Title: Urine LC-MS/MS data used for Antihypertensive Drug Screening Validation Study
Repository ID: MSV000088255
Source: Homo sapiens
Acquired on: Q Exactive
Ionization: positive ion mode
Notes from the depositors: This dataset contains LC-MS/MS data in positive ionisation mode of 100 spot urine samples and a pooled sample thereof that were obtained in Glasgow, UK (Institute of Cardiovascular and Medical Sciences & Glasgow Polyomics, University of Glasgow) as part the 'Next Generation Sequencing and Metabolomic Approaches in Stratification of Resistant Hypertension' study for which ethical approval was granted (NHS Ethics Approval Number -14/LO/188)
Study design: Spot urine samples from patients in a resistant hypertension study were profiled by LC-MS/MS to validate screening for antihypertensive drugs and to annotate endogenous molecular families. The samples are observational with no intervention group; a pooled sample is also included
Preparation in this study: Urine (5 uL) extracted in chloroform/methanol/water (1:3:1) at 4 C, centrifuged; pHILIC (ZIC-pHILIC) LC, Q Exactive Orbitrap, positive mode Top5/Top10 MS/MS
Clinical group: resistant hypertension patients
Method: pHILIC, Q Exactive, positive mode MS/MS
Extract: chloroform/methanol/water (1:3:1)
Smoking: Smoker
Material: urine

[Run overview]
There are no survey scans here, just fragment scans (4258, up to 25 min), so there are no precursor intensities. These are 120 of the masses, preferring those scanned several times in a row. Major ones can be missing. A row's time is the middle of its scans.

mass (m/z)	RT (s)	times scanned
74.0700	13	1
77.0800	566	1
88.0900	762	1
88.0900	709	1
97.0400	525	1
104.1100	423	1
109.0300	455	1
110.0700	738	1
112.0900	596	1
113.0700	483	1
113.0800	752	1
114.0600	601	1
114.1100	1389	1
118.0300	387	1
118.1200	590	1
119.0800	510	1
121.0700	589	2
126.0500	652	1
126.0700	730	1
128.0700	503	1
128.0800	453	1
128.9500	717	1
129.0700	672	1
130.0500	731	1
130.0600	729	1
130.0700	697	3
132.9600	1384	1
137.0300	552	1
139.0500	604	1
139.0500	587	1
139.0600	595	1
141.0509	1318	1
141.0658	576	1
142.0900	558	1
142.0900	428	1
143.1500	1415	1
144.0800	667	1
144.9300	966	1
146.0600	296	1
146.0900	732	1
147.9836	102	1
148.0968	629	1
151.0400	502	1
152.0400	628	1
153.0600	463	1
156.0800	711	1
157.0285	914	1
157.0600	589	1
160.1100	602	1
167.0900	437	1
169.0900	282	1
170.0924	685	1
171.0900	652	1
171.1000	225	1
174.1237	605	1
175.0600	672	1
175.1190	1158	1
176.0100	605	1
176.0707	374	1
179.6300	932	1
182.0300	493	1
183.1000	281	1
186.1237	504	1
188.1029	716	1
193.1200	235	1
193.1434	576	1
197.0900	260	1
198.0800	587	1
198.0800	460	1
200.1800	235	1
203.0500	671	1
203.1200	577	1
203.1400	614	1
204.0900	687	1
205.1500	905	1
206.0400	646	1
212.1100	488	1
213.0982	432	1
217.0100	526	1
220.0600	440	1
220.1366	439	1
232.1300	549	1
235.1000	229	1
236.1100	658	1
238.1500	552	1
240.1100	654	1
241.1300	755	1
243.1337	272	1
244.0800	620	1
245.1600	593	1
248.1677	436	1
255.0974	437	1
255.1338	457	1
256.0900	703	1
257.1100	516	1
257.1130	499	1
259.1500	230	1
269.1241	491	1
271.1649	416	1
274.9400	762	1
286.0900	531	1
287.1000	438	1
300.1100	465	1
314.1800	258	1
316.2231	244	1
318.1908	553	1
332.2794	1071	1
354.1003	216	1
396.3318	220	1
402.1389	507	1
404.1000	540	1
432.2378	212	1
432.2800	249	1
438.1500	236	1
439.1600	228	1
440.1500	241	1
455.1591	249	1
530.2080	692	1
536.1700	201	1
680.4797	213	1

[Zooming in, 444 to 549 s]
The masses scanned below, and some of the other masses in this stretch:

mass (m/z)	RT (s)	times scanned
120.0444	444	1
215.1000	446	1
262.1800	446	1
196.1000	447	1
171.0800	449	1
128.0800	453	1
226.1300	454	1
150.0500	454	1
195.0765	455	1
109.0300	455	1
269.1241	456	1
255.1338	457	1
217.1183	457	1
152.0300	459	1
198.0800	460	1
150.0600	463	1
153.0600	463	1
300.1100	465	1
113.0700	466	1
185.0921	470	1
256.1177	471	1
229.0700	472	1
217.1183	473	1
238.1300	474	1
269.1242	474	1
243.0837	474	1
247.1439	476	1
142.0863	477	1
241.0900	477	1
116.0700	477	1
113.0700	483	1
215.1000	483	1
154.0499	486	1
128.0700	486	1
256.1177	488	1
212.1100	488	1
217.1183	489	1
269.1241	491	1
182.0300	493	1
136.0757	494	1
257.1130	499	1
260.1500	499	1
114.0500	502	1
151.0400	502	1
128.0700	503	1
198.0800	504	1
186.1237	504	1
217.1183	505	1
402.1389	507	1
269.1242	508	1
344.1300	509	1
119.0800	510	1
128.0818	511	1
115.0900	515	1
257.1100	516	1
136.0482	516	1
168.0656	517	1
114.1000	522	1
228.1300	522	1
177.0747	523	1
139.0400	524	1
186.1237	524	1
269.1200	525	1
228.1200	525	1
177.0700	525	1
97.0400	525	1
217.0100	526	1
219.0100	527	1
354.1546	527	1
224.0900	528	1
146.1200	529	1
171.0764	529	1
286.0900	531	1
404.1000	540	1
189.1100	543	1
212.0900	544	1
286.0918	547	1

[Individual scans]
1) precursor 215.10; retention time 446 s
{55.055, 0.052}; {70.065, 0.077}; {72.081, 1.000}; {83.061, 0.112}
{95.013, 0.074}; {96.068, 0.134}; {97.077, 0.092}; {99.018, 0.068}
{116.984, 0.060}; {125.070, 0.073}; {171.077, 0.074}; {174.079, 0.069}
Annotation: By mass alone: 72.081 C4H10N+, 70.065 C4H8N+, 55.055 C4H7+.

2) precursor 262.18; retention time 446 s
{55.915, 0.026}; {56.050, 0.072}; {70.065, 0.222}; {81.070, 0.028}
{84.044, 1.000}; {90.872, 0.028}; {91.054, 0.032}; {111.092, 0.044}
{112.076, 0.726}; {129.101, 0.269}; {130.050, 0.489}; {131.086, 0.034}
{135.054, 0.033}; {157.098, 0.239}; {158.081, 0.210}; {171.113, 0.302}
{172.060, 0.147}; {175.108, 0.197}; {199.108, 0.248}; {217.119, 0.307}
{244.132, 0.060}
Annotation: By mass alone: 112.076 C6H10NO+, 84.044 C4H6NO+, 70.065 C4H8N+, 56.050 C3H6N+.

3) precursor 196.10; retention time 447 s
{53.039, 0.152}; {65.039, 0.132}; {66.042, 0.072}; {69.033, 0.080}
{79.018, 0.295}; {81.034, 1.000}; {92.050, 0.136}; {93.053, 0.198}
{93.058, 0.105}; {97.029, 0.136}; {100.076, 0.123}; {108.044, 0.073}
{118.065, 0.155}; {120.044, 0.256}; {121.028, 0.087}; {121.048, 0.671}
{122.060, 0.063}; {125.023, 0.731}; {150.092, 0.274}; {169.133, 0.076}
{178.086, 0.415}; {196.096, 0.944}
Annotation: Unknown.

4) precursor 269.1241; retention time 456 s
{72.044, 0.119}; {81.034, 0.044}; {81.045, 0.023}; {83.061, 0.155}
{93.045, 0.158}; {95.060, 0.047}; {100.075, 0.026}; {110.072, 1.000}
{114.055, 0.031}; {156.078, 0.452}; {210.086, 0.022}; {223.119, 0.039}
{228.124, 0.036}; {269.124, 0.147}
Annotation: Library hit: N-Acetyl-L-carnosine; C11H16N4O4; [M+H]+; CC(=O)NCCC(=O)NC(Cc1cnc[nH]1)C(=O)O.
Annotated peaks:
m/z 269.124 C11H17N4O4+ precursor
m/z 223.119 C10H15N4O2+
m/z 114.055 C5H8NO2+ (*C(=O)CCNC(C)=O)
m/z 110.072 C5H8N3+ histidine immonium
m/z 95.060 C5H7N2+
m/z 93.045 C5H5N2+
m/z 83.061 C4H7N2+ (*Cc1cnc[nH]1)
m/z 81.045 C4H5N2+ (*Cc1cnc[nH]1)
m/z 72.044 C3H6NO+

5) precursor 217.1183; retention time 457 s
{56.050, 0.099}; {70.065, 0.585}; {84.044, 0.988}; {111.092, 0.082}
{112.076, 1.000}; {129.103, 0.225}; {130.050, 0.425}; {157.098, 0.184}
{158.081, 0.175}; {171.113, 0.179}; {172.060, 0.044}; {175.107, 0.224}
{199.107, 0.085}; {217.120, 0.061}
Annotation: C9H16N2O4, [M+H]+: 2,5-Bis(acetylamino)pentanoic acid or an isomer (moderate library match). CC(=O)NCCCC(NC(C)=O)C(=O)O.
Annotated peaks:
m/z 217.120 C9H17N2O4+ precursor
m/z 199.107 C9H15N2O3+
m/z 175.107 C7H15N2O3+
m/z 171.113 C8H15N2O2+
m/z 158.081 C7H12NO3+
m/z 157.098 C7H13N2O2+
m/z 130.050 C5H8NO3+
m/z 129.103 C6H13N2O+
m/z 112.076 C6H10NO+
m/z 70.065 C4H8N+
m/z 56.050 C3H6N+

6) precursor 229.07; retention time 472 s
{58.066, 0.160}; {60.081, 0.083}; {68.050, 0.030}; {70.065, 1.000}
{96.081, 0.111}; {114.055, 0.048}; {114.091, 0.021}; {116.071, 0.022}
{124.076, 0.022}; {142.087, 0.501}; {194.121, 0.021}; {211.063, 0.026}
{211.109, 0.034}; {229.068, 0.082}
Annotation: By mass alone: 70.065 C4H8N+, 58.066 C3H8N+.

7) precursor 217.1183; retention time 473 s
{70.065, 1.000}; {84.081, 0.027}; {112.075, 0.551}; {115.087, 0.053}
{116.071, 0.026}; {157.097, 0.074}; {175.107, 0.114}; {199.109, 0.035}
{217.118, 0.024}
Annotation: [M+H]+, C9H16N2O4, CC(=O)NCCCC(NC(C)=O)C(=O)O, 2,5-Bis(acetylamino)pentanoic acid [level 2].
Annotated peaks:
m/z 217.118 C9H17N2O4+ precursor
m/z 199.109 C9H15N2O3+
m/z 175.107 C7H15N2O3+
m/z 157.097 C7H13N2O2+
m/z 116.071 C5H10NO2+
m/z 115.087 C5H11N2O+
m/z 112.075 C6H10NO+
m/z 84.081 C5H10N+
m/z 70.065 C4H8N+

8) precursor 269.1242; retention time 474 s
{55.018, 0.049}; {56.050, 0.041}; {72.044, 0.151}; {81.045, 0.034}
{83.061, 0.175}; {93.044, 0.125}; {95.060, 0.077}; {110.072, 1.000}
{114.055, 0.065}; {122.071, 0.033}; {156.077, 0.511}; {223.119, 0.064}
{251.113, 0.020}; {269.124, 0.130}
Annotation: C11H16N4O4, seen as [M+H]+. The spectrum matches N-Acetyl-L-carnosine, C(=O)(O)C(Cc1cnc[nH]1)NC(=O)CCNC(C)=O (MSI level 2).
Annotated peaks:
m/z 269.124 C11H17N4O4+ precursor
m/z 223.119 C10H15N4O2+
m/z 156.077 C6H10N3O2+ (*NC(Cc1cnc[nH]1)C(=O)O)
m/z 122.071 C6H8N3+
m/z 114.055 C5H8NO2+ (*C(=O)CCNC(C)=O)
m/z 110.072 C5H8N3+ histidine immonium
m/z 95.060 C5H7N2+
m/z 93.044 C5H5N2+
m/z 83.061 C4H7N2+ (*Cc1cnc[nH]1)
m/z 81.045 C4H5N2+ (*Cc1cnc[nH]1)
m/z 72.044 C3H6NO+
m/z 56.050 C3H6N+
m/z 55.018 C3H3O+

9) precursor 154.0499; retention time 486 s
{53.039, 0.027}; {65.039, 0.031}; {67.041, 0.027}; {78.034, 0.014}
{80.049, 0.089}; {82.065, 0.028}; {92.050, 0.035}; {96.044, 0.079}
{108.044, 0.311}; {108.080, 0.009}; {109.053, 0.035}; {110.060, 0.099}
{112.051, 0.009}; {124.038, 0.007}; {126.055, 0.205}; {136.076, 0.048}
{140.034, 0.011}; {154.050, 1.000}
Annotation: [M+H]+, C7H7NO3, Cn1cc(C(=O)O)ccc1=O, 1-Methyl-6-oxo-1,6-dihydropyridine-3-carboxylic acid [level 2].
Annotated peaks:
m/z 154.050 C7H8NO3+ precursor
m/z 140.034 C6H6NO3+
m/z 126.055 C6H8NO2+
m/z 110.060 C6H8NO+
m/z 108.044 C6H6NO+
m/z 96.044 C5H6NO+
m/z 82.065 C5H8N+
m/z 80.049 C5H6N+
m/z 78.034 C5H4N+
m/z 65.039 C5H5+
m/z 53.039 C4H5+

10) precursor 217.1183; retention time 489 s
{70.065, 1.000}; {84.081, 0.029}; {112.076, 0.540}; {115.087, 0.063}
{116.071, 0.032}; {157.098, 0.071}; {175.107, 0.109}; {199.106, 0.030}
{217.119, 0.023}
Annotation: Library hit: 2,5-Bis(acetylamino)pentanoic acid; C9H16N2O4; [M+H]+; CC(=O)NCCCC(NC(C)=O)C(=O)O.
Annotated peaks:
m/z 217.119 C9H17N2O4+ precursor
m/z 175.107 C7H15N2O3+
m/z 157.098 C7H13N2O2+
m/z 116.071 C5H10NO2+
m/z 115.087 C5H11N2O+
m/z 112.076 C6H10NO+
m/z 84.081 C5H10N+
m/z 70.065 C4H8N+

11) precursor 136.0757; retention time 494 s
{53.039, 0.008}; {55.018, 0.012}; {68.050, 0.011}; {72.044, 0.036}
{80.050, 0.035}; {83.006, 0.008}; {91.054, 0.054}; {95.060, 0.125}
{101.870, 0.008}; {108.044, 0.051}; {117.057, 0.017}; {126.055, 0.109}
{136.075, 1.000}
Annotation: By mass alone: 108.044 C6H6NO+, 95.060 C5H7N2+, 91.054 C7H7+, 80.050 C5H6N+, 68.050 C4H6N+, 55.018 C3H3O+, 53.039 C4H5+.

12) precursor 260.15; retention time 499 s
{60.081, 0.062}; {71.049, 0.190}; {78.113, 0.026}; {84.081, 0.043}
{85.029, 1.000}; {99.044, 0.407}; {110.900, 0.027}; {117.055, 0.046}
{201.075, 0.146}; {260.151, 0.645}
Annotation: Level 3: CAR 5:1;O | C12H21NO5 | [M+H]+.
Annotated peaks:
m/z 260.151 C12H22NO5+ precursor
m/z 201.075 C9H13O5+
m/z 117.055 C5H9O3+
m/z 99.044 C5H7O2+
m/z 85.029 C4H5O2+
m/z 84.081 C5H10N+
m/z 71.049 C4H7O+
m/z 60.081 C3H10N+

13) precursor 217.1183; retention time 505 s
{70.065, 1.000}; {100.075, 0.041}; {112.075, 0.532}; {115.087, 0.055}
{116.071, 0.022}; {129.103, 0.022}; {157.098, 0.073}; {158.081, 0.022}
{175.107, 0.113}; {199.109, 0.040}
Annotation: [M+H]+ of 2,5-Bis(acetylamino)pentanoic acid (C9H16N2O4); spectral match. CC(=O)NCCCC(NC(C)=O)C(=O)O.
Annotated peaks:
m/z 199.109 C9H15N2O3+
m/z 158.081 C7H12NO3+
m/z 157.098 C7H13N2O2+
m/z 129.103 C6H13N2O+
m/z 116.071 C5H10NO2+
m/z 115.087 C5H11N2O+
m/z 112.075 C6H10NO+
m/z 70.065 C4H8N+

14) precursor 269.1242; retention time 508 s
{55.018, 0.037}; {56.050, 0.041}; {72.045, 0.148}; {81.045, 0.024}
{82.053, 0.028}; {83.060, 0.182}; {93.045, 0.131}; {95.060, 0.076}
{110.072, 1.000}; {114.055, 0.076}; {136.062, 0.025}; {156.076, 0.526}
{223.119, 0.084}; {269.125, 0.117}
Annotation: N-Acetyl-L-carnosine, C11H16N4O4, [M+H]+, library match (level 2). SMILES CC(=O)NCCC(=O)NC(Cc1cnc[nH]1)C(=O)O.
Annotated peaks:
m/z 269.125 C11H17N4O4+ precursor
m/z 223.119 C10H15N4O2+
m/z 156.076 C6H10N3O2+ (*NC(Cc1cnc[nH]1)C(=O)O)
m/z 114.055 C5H8NO2+ (*C(=O)CCNC(C)=O)
m/z 110.072 C5H8N3+ histidine immonium
m/z 95.060 C5H7N2+
m/z 93.045 C5H5N2+
m/z 83.060 C4H7N2+ (*Cc1cnc[nH]1)
m/z 81.045 C4H5N2+ (*Cc1cnc[nH]1)
m/z 72.045 C3H6NO+
m/z 56.050 C3H6N+
m/z 55.018 C3H3O+

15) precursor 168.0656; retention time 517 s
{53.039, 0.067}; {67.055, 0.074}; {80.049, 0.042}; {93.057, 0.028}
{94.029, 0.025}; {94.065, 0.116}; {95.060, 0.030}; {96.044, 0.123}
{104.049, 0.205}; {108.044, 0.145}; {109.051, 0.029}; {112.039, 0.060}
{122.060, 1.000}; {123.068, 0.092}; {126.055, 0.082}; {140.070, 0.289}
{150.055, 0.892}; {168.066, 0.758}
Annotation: Tentative: Pyridoxal (C8H9NO3, [M+H]+), Cc1ncc(CO)c(C=O)c1O, or a close isomer.
Annotated peaks:
m/z 168.066 C8H10NO3+ precursor
m/z 150.055 C8H8NO2+
m/z 122.060 C7H8NO+
m/z 94.065 C6H8N+
m/z 67.055 C5H7+
m/z 53.039 C4H5+

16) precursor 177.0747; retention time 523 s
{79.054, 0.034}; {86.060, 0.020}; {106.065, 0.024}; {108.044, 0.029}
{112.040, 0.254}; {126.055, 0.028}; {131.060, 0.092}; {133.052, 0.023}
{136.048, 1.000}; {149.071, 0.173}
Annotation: By mass alone: 112.040 C5H6NO2+.

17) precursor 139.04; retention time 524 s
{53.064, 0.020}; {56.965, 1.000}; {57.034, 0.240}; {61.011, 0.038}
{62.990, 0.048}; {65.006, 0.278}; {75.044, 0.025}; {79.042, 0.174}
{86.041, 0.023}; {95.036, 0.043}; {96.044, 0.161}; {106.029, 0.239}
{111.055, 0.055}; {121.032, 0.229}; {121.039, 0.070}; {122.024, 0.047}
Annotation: By mass alone: 57.034 C3H5O+.

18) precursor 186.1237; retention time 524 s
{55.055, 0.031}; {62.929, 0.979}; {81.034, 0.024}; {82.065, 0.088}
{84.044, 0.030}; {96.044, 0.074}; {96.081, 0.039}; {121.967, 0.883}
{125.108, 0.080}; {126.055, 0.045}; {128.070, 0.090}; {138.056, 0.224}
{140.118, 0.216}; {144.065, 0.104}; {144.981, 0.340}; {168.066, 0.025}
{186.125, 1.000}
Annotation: By mass alone: 140.118 C7H14N3+, 125.108 C7H13N2+, 96.044 C5H6NO+, 82.065 C5H8N+.

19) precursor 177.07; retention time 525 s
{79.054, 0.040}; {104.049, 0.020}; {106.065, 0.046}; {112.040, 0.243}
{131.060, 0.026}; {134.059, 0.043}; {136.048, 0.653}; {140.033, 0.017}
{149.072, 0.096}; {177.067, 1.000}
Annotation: No annotation.

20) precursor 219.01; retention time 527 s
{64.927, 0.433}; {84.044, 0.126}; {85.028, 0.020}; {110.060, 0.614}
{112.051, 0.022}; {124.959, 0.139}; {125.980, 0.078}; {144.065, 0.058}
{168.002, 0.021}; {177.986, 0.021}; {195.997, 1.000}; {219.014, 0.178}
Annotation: Unassigned.

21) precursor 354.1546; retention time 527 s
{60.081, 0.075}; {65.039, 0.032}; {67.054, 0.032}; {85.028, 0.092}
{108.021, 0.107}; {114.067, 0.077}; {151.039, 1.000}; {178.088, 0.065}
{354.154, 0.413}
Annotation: By mass alone: 85.028 C4H5O2+, 60.081 C3H10N+.

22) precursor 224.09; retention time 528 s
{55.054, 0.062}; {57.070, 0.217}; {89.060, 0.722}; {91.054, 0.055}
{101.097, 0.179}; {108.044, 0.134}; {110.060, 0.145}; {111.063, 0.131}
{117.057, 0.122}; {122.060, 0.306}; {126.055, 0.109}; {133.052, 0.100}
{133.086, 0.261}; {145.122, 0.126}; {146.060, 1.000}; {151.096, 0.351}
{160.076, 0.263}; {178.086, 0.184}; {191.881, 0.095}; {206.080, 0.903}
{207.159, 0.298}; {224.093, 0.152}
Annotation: By mass alone: 133.086 C6H13O3+, 126.055 C6H8NO2+, 122.060 C7H8NO+, 110.060 C6H8NO+, 108.044 C6H6NO+, 91.054 C7H7+, 89.060 C4H9O2+, 57.070 C4H9+, 55.054 C4H7+.

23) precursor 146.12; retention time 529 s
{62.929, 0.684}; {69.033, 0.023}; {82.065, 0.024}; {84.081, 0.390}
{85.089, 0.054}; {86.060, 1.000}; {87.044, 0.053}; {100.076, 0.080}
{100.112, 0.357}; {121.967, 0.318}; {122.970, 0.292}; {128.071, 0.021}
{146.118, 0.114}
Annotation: No confident match or formula.

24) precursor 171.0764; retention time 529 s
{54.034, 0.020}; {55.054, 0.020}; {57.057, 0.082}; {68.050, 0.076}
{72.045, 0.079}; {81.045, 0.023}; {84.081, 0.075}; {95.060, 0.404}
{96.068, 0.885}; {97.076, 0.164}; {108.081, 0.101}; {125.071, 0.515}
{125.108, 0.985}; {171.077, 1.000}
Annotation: By mass alone: 125.071 C6H9N2O+, 108.081 C7H10N+, 97.076 C5H9N2+, 95.060 C5H7N2+, 84.081 C5H10N+, 72.045 C3H6NO+, 68.050 C4H6N+.

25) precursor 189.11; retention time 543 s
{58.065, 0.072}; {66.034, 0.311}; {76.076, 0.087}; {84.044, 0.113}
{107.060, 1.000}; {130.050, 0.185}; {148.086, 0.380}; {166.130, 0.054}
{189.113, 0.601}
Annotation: By mass alone: 130.050 C5H8NO3+, 107.060 C6H7N2+, 66.034 C4H4N+, 58.065 C3H8N+.

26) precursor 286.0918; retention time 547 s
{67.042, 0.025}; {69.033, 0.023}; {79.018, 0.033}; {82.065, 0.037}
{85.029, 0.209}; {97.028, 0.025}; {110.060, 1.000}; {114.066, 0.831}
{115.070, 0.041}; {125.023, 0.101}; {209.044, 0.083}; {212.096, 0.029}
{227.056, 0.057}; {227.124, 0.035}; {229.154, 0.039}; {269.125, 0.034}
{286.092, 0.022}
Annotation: By mass alone: 114.066 C4H8N3O+, 110.060 C6H8NO+, 85.029 C4H5O2+.

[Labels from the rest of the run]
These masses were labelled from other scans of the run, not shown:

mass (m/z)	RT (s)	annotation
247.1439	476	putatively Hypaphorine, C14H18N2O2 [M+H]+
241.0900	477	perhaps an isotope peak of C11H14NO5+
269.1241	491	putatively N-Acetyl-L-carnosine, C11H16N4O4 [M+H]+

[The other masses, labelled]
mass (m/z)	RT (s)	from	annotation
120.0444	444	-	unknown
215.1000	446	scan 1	unknown
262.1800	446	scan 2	unknown
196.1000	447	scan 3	unknown
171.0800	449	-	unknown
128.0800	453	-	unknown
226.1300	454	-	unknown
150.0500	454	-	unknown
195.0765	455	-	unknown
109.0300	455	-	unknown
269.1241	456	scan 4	putatively N-Acetyl-L-carnosine, C11H16N4O4 [M+H]+
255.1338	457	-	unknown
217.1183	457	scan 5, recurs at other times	tentatively 2,5-Bis(acetylamino)pentanoic acid or an isomer, C9H16N2O4 [M+H]+ (perhaps background, or a peak's tail)
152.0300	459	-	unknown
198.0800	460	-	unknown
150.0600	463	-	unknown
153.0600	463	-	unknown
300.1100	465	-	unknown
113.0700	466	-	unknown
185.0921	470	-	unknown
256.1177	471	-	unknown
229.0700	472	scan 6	unknown
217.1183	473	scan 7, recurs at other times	putatively 2,5-Bis(acetylamino)pentanoic acid, C9H16N2O4 [M+H]+ (perhaps background, or a peak's tail)
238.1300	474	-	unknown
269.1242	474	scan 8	putatively N-Acetyl-L-carnosine, C11H16N4O4 [M+H]+
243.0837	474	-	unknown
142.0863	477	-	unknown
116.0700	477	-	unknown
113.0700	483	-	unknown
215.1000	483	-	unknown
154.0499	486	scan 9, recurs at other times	putatively 1-Methyl-6-oxo-1,6-dihydropyridine-3-carboxylic acid, C7H7NO3 [M+H]+ (perhaps background, or a peak's tail)
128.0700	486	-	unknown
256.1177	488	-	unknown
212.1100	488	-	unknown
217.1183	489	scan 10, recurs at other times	putatively 2,5-Bis(acetylamino)pentanoic acid, C9H16N2O4 [M+H]+ (perhaps background, or a peak's tail)
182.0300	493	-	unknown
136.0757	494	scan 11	unknown
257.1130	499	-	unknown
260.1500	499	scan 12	CAR 5:1;O, C12H21NO5 [M+H]+
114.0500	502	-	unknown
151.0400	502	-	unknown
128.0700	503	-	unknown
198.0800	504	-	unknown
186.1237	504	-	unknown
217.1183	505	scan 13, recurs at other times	putatively 2,5-Bis(acetylamino)pentanoic acid, C9H16N2O4 [M+H]+ (perhaps background, or a peak's tail)
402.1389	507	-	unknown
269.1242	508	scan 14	putatively N-Acetyl-L-carnosine, C11H16N4O4 [M+H]+
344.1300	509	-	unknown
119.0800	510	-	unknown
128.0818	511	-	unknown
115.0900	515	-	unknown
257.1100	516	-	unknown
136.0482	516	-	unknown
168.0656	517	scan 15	tentatively Pyridoxal or an isomer, C8H9NO3 [M+H]+
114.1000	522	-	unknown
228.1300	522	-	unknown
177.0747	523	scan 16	unknown
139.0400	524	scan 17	unknown
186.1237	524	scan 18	unknown
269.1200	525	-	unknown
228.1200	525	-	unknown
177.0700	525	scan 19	unknown
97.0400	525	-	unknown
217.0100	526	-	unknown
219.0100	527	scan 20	unknown
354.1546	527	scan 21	unknown
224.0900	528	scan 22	unknown
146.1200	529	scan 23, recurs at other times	unknown (perhaps background, or a peak's tail)
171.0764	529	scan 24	unknown
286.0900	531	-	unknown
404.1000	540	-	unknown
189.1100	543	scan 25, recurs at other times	unknown (perhaps background, or a peak's tail)
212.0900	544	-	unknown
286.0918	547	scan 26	unknown